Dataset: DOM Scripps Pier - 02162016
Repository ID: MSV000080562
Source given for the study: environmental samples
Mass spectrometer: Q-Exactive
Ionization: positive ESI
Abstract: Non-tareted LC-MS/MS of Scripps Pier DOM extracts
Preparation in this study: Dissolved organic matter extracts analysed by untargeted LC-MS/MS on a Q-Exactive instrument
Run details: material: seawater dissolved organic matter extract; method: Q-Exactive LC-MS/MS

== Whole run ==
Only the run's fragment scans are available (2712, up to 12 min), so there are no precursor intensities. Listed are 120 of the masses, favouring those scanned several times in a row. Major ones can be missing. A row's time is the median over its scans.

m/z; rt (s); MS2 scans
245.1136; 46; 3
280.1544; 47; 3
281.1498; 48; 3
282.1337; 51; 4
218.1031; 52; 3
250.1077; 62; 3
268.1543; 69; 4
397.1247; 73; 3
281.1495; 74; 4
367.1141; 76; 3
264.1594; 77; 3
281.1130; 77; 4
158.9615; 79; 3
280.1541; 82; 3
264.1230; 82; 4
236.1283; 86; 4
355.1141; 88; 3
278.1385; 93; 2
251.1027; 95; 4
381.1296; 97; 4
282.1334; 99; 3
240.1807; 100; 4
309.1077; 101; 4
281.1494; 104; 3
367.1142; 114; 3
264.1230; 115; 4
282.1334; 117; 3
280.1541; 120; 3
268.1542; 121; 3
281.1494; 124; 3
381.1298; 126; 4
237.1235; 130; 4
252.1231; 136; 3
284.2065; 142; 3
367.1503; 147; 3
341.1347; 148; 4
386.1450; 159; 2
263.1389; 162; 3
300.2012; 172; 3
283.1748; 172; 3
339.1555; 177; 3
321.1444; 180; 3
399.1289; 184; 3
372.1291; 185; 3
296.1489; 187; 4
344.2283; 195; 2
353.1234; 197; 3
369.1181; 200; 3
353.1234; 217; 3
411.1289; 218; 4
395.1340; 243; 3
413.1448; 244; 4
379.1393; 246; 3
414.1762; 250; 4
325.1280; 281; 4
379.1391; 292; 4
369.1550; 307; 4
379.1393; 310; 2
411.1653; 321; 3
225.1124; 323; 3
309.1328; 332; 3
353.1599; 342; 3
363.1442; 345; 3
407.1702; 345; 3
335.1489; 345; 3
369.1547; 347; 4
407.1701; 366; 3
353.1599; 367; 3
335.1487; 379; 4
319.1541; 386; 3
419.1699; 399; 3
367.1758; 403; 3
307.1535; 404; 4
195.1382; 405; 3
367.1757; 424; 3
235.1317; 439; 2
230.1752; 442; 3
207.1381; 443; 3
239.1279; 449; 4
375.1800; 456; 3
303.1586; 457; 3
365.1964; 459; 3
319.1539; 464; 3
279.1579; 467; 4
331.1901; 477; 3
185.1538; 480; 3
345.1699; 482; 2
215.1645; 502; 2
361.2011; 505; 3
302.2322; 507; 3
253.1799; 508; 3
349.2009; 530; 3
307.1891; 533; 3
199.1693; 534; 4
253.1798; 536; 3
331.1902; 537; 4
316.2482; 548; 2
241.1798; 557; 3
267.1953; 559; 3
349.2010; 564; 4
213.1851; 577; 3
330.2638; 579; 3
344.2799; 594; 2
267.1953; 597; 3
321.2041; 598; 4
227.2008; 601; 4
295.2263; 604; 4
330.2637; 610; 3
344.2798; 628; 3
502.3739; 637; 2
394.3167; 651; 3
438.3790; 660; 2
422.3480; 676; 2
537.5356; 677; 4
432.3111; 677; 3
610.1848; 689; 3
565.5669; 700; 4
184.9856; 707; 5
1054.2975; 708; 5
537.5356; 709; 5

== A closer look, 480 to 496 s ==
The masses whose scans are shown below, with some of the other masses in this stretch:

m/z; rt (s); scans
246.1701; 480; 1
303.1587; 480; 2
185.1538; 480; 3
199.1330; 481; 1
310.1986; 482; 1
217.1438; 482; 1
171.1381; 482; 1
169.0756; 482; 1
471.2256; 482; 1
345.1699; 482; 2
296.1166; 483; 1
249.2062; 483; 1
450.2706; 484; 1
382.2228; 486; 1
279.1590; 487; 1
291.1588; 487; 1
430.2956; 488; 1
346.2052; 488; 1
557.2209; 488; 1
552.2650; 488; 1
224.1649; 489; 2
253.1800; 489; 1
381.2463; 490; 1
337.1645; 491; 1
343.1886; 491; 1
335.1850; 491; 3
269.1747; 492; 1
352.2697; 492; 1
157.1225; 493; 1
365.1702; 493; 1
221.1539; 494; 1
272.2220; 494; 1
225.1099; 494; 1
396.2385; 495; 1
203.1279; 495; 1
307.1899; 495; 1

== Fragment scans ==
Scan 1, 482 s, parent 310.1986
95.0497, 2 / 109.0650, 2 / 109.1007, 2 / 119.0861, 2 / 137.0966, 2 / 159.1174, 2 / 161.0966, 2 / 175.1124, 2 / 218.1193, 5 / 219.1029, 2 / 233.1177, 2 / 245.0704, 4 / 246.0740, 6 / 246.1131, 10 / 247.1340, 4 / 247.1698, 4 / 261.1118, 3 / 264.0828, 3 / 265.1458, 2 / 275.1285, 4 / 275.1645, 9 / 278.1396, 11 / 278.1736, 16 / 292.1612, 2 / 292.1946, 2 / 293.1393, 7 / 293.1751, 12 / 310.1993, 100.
Precursor loses CH4O to 278.1736. Tentative composition C15H29NNaO4+. Another ion of the same compound would help confirm this.

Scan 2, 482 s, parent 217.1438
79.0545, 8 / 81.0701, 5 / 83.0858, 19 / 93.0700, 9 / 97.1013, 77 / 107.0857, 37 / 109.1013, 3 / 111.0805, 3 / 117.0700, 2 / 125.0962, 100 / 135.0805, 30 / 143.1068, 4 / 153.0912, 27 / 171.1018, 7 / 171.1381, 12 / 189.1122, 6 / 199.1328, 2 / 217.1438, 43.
Precursor loses CH2O2 to 171.1381. Peaks explained: 125.0962 C8H13O+, 97.1013 C7H13+. [M+H]+ of C11H20O4; a weak lead is azelaic acid monoethyl ester, CCOC(=O)CCCCCCCC(=O)O or something close to it.
Candidates for C11H20O4 [M+H]+, with the chance of each:
  46% azelaic acid monoethyl ester, CCOC(=O)CCCCCCCC(=O)O
  3% Undecanedioic acid, O=C(O)CCCCCCCCCC(=O)O
  51% other

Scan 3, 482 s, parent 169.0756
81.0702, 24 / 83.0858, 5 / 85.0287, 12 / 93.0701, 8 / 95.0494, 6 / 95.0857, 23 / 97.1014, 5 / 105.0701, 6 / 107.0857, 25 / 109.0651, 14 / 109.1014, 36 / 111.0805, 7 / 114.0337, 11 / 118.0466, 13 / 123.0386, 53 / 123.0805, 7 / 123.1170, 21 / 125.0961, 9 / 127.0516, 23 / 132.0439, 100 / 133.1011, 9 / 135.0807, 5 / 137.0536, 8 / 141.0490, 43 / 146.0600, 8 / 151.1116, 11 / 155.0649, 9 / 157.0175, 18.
By mass alone: 109.0651 C7H9O+, 105.0701 C8H9+, 95.0494 C6H7O+, 93.0701 C7H9+. No formula scored well. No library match.

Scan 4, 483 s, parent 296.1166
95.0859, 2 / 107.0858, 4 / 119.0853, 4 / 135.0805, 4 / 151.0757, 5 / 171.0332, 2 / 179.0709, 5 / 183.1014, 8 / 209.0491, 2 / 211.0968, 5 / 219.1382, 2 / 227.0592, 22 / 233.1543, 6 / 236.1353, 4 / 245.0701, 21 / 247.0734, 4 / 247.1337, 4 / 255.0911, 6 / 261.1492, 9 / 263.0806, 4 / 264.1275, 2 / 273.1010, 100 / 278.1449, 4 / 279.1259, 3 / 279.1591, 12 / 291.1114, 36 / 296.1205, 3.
Tentative composition C11H22NO6S+. This spectrum alone may not be enough to confirm it. Some main peaks are unassigned, so the spectrum may be mixed.

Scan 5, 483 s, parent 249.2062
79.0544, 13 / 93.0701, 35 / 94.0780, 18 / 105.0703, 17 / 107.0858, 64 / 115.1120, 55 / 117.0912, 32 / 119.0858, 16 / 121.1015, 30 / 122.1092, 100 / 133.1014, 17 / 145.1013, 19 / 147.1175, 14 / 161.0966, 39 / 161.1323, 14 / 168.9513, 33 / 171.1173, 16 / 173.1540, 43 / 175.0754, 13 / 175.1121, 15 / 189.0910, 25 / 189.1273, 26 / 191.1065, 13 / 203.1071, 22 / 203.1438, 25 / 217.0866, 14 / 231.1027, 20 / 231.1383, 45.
Fragments: 173.1540 C10H21O2+, 115.1120 C7H15O+, 107.0858 C8H11+. Ion C13H29O4+, likely [M+H]+ of C13H28O4; structure open.

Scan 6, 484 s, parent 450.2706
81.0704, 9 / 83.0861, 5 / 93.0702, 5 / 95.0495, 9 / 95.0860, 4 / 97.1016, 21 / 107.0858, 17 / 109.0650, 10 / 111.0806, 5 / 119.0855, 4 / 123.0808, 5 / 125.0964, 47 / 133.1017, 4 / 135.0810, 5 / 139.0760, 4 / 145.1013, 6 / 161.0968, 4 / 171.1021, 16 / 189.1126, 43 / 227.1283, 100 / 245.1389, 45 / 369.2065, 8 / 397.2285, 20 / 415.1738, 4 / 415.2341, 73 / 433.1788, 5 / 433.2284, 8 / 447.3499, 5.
Precursor loses H2O + NH3 to 415.2341. Fragment formulas: 415.2341 C21H35O8+, 245.1389 C12H21O5+, 227.1283 C12H19O4+, 125.0964 C8H13O+. Tentative composition C21H40NO9+.

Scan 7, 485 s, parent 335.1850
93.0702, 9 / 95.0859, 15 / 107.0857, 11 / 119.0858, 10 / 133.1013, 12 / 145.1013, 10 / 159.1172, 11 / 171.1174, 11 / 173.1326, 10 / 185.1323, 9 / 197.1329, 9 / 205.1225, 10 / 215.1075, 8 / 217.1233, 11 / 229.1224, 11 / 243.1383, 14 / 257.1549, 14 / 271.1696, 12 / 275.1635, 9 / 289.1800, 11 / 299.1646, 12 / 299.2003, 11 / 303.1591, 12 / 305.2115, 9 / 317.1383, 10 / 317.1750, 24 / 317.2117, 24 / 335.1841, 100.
Precursor loses H2O to 317.1750, CH4O to 303.1591, 2 H2O to 299.1646, CH2O2 + H2O to 271.1696. Assigned product ions: 317.1750 C19H25O4+, 243.1383 C16H19O2+, 95.0859 C7H11+. Composition C19H27O5+; not identified further.

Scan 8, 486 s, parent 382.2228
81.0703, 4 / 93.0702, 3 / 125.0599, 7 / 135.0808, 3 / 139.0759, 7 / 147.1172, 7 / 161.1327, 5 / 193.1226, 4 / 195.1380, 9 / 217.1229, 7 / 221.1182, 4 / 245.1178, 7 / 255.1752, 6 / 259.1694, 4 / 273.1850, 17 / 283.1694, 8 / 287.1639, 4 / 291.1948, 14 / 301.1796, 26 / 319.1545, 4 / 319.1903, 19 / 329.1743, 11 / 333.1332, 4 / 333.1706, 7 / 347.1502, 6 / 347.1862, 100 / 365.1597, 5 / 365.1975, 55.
Fragment formulas: 365.1975 C20H29O6+, 347.1862 C20H27O5+, 319.1903 C19H27O4+, 301.1796 C19H25O3+. Ion C20H32NO6+, likely [M+NH4]+ of C20H28O6; structure open.

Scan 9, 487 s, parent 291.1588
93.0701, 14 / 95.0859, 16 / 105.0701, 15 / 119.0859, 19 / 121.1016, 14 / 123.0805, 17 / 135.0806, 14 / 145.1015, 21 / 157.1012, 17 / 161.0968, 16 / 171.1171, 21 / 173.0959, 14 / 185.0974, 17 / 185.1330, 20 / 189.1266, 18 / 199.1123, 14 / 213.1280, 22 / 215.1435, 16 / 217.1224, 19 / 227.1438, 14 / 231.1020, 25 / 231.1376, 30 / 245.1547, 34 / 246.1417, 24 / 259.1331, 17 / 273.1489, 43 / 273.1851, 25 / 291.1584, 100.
Assigned product ions: 273.1489 C17H21O3+, 245.1547 C16H21O2+. Composition C17H23O4+; not identified further.

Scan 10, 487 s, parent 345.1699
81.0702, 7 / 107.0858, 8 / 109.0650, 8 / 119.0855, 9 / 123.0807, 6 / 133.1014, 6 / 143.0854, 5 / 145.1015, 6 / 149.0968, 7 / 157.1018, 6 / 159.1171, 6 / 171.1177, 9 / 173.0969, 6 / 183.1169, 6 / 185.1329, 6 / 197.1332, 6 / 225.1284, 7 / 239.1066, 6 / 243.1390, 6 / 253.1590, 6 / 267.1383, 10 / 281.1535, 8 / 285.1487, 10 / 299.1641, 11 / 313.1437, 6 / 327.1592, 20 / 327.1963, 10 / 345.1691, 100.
Precursor loses H2O to 327.1592, CH2O2 to 299.1641, C2H4O2 to 285.1487, CH2O2 + H2O to 281.1535. By mass alone: 171.1177 C13H15+, 119.0855 C9H11+, 109.0650 C7H9O+, 107.0858 C8H11+, 81.0702 C6H9+. No formula scored well. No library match.

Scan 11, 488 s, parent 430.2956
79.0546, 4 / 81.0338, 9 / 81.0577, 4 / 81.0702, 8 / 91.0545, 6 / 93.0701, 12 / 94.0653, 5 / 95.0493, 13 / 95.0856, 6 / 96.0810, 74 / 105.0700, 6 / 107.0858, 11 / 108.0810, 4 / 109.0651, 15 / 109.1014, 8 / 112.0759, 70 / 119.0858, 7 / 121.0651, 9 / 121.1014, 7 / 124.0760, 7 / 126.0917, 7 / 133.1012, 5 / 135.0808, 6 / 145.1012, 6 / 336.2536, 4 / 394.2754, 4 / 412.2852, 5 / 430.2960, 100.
Fragment formulas: 112.0759 C6H10NO+, 109.0651 C7H9O+, 96.0810 C6H10N+, 95.0493 C6H7O+. Composition C26H40NO4+; not identified further.

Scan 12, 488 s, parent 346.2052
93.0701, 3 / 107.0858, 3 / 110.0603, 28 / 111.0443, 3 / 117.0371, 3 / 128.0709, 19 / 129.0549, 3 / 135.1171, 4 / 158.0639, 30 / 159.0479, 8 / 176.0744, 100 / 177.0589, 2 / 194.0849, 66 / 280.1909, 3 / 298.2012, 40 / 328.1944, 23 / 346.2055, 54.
Assigned ions: 328.1944 C17H30NO3S+, 298.2012 C16H28NO4+, 194.0849 C7H16NO3S+, 176.0744 C7H14NO2S+, 158.0639 C7H12NOS+, 110.0603 C6H8NO+. Tentative composition C17H32NO4S+.

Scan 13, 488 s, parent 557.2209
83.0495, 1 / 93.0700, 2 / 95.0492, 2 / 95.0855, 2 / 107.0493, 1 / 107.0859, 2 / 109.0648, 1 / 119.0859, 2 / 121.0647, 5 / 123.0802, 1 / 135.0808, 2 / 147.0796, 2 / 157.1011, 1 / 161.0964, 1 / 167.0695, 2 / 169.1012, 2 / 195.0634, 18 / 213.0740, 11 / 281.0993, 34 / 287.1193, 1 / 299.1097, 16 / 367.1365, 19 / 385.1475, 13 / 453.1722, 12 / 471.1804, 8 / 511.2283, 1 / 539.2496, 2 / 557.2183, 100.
Fragments: 367.1365 C16H24NaO8+, 281.0993 C12H18NaO6+, 195.0634 C8H12NaO4+. Likely CC(O)CC(=O)OC(C)CC(=O)OC(C)CC(=O)OC(C)CC(=O)OC(C)CC(=O)OC(C)CC(=O)O (C24H38O13, [M+Na]+). Class: Carboxylic acids and derivatives.
Candidates for C24H38O13 [M+Na]+, with the chance of each:
  78% CC(O)CC(=O)OC(C)CC(=O)OC(C)CC(=O)OC(C)CC(=O)OC(C)CC(=O)OC(C)CC(=O)O
  22% other

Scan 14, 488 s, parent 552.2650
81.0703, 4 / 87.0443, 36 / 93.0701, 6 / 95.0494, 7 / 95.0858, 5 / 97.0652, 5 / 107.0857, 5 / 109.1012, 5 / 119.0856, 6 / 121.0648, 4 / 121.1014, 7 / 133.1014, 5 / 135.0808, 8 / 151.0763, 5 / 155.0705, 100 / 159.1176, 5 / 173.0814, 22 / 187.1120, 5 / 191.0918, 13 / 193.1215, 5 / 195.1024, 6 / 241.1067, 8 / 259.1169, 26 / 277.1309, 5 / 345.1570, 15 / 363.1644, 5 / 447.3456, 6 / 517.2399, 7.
Comes out with scan 13, and together they fit one molecule, C24H38O13, as [M+Na]+ there and [M+NH4]+ here. That would make the ion C24H42NO13+.
Candidates for C24H38O13 [M+NH4]+, with the chance of each:
  50% CC(O)CC(=O)OC(C)CC(=O)OC(C)CC(=O)OC(C)CC(=O)OC(C)CC(=O)OC(C)CC(=O)O
  50% other

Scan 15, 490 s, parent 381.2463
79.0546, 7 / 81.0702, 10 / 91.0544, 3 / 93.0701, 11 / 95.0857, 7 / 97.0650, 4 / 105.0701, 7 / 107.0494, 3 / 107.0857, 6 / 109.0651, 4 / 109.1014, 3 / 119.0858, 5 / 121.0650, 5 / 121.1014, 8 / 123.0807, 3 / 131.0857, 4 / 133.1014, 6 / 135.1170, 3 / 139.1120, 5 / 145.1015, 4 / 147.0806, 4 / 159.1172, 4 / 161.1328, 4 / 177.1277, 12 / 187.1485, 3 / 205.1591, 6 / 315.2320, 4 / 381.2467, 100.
By mass alone: 121.1014 C9H13+, 95.0857 C7H11+, 93.0701 C7H9+, 81.0702 C6H9+, 79.0546 C6H7+. Candidate ion formulas, none certain: C22H37O3S+ 0.50. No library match.

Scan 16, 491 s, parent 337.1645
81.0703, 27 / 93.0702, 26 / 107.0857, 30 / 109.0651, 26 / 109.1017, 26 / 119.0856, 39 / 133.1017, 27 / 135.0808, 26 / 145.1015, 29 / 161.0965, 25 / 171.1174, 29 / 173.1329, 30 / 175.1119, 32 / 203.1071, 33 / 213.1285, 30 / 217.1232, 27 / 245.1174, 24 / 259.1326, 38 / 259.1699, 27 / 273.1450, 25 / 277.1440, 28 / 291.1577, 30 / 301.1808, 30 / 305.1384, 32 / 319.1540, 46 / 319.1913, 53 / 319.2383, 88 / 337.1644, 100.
Precursor loses H2O to 319.1540, CH4O to 305.1384, C2H4O2 to 277.1440, C6H10O5 to 175.1119. Peaks explained: 319.1540 C18H23O5+, 259.1326 C16H19O3+, 119.0856 C9H11+. Ion C18H25O6+, likely [M+H]+ of C18H24O6; structure open.

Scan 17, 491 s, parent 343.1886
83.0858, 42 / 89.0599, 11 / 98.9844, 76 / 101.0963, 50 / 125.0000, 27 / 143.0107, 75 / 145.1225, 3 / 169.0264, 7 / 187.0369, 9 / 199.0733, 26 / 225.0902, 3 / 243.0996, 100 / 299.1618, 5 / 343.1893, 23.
Tentatively bis(2-butoxyethyl) 2-hydroxyethyl phosphate, CCCCOCCOP(=O)(OCCO)OCCOCCCC (C14H31O7P, [M+H]+). Class: Organic phosphoric acids and derivatives.
Candidates for C14H31O7P [M+H]+, with the chance of each:
  63% bis(2-butoxyethyl) 2-hydroxyethyl phosphate, CCCCOCCOP(=O)(OCCO)OCCOCCCC
  5% CCCCOCCOCCOP(=O)(O)OCCOCCCC (in silico)
  32% other

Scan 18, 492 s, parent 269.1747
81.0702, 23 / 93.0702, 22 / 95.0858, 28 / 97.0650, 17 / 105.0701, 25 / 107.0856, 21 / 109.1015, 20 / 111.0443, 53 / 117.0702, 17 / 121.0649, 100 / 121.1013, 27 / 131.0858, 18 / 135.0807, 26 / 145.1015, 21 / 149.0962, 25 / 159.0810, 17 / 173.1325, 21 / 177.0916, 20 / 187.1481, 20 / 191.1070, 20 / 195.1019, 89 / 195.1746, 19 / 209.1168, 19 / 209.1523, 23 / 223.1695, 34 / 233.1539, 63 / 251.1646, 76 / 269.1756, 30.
Fragments: 251.1646 C15H23O3+, 233.1539 C15H21O2+, 195.1019 C11H15O3+, 121.0649 C8H9O+. Composition C15H25O4+; not identified further.

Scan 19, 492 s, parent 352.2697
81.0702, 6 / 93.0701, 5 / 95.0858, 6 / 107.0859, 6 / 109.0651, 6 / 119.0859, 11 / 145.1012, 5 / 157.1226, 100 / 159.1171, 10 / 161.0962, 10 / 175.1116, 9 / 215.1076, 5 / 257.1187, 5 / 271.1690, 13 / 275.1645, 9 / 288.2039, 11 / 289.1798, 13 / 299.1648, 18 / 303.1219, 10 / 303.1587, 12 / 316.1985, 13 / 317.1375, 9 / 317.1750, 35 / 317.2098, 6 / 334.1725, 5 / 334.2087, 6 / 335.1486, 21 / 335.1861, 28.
By mass alone: 119.0859 C9H11+, 109.0651 C7H9O+, 107.0859 C8H11+, 95.0858 C7H11+, 81.0702 C6H9+. No formula scored well. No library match.

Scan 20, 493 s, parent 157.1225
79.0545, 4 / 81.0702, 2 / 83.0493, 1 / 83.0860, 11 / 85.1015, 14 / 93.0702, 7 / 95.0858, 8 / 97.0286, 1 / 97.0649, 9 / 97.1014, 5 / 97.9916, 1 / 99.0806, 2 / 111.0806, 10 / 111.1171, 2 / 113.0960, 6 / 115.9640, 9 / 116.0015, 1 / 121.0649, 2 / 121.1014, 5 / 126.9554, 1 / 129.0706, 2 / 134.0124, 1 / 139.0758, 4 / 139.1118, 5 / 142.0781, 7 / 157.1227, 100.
Peaks explained: 111.0806 C7H11O+, 97.0649 C6H9O+, 95.0858 C7H11+, 93.0702 C7H9+, 85.1015 C6H13+, 83.0860 C6H11+. Composition C9H17O2+; not identified further.

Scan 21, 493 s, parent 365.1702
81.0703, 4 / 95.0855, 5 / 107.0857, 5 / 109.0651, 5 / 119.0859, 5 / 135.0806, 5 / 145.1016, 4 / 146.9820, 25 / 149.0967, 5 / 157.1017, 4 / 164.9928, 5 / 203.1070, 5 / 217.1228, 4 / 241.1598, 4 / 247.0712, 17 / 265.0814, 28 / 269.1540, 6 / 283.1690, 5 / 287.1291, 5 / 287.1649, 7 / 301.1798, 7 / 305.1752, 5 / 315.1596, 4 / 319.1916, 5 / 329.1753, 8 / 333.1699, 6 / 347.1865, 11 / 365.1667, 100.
Comes out with scan 17, and together they fit one molecule, C14H31O7P, as [M+H]+ there and [M+Na]+ here. Going by this scan only: By mass alone: 135.0806 C9H11O+, 119.0859 C9H11+, 109.0651 C7H9O+, 107.0857 C8H11+, 95.0855 C7H11+. No formula scored well. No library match.

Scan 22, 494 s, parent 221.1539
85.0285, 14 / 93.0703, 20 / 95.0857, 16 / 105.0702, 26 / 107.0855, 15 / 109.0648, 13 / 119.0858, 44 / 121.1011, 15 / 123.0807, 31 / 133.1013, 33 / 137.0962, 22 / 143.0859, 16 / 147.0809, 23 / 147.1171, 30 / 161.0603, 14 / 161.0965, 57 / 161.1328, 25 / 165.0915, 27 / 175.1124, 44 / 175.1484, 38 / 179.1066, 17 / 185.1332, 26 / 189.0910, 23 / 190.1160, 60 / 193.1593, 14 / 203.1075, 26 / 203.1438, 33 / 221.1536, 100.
Precursor loses H2O to 203.1438, CH2O2 to 175.1484, C2H6O to 175.1124, C4H8 to 165.0915. Assigned ions: 203.1438 C14H19O+, 175.1484 C13H19+, 175.1124 C12H15O+, 161.0965 C11H13O+, 133.1013 C10H13+, 119.0858 C9H11+. Composition C14H21O2+; not identified further.

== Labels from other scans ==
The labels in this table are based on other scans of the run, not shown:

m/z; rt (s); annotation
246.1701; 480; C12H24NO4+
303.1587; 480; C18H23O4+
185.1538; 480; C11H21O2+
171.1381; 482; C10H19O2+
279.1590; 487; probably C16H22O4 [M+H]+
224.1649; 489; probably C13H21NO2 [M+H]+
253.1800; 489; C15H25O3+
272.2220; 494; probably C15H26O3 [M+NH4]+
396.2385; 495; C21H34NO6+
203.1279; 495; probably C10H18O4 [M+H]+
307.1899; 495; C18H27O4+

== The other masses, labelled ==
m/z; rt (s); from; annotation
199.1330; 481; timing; probably [M+H-H2O]+ of the molecule that gives 217.1438 (tentatively azelaic acid monoethyl ester or an isomer)
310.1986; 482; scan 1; tentatively C15H29NNaO4+
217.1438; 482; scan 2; tentatively azelaic acid monoethyl ester or an isomer, C11H20O4 [M+H]+
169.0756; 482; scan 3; unknown
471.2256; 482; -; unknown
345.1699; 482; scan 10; unknown
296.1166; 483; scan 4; tentatively C11H22NO6S+ (the spectrum may be mixed)
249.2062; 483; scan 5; probably C13H28O4 [M+H]+
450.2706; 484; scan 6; tentatively C21H40NO9+
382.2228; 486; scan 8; probably C20H28O6 [M+NH4]+
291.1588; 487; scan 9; C17H23O4+
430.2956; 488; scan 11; C26H40NO4+
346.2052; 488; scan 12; tentatively C17H32NO4S+
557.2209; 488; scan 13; likely CC(O)CC(=O)OC(C)CC(=O)OC(C)CC(=O)OC(C)CC(=O)OC(C)CC(=O)OC(C)CC(=O)O, C24H38O13 [M+Na]+, usually a lab contaminant
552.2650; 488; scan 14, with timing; probably [M+NH4]+ of the molecule that gives 557.2209 (C24H38O13), usually a lab contaminant
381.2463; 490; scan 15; unknown
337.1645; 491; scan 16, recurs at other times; probably C18H24O6 [M+H]+ (perhaps background, or a peak's tail)
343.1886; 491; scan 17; tentatively bis(2-butoxyethyl) 2-hydroxyethyl phosphate, C14H31O7P [M+H]+, usually a lab contaminant
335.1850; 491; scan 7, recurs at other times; C19H27O5+ (perhaps background, or a peak's tail)
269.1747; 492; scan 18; C15H25O4+
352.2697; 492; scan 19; unknown
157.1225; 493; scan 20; C9H17O2+
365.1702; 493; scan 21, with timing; probably [M+Na]+ of the molecule that gives 343.1886 (tentatively bis(2-butoxyethyl) 2-hydroxyethyl phosphate), usually a lab contaminant
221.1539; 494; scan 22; C14H21O2+
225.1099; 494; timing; probably [M+Na]+ of the molecule that gives 203.1279 (C10H18O4)

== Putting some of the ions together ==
- At 482 s, 2 masses probably come from one molecule, tentatively azelaic acid monoethyl ester or an isomer (C11H20O4): 217.1438 [M+H]+ and 199.1330 [M+H-H2O]+.
- At 488 s, 2 masses probably come from one molecule, likely CC(O)CC(=O)OC(C)CC(=O)OC(C)CC(=O)OC(C)CC(=O)OC(C)CC(=O)OC(C)CC(=O)O (C24H38O13), usually a lab contaminant: 557.2209 [M+Na]+ and 552.2650 [M+NH4]+.
- At 491 s, 2 masses probably come from one molecule, tentatively bis(2-butoxyethyl) 2-hydroxyethyl phosphate (C14H31O7P), usually a lab contaminant: 343.1886 [M+H]+ and 365.1702 [M+Na]+.
- At 495 s, 2 masses probably come from one molecule, C10H18O4: 203.1279 [M+H]+ and 225.1099 [M+Na]+.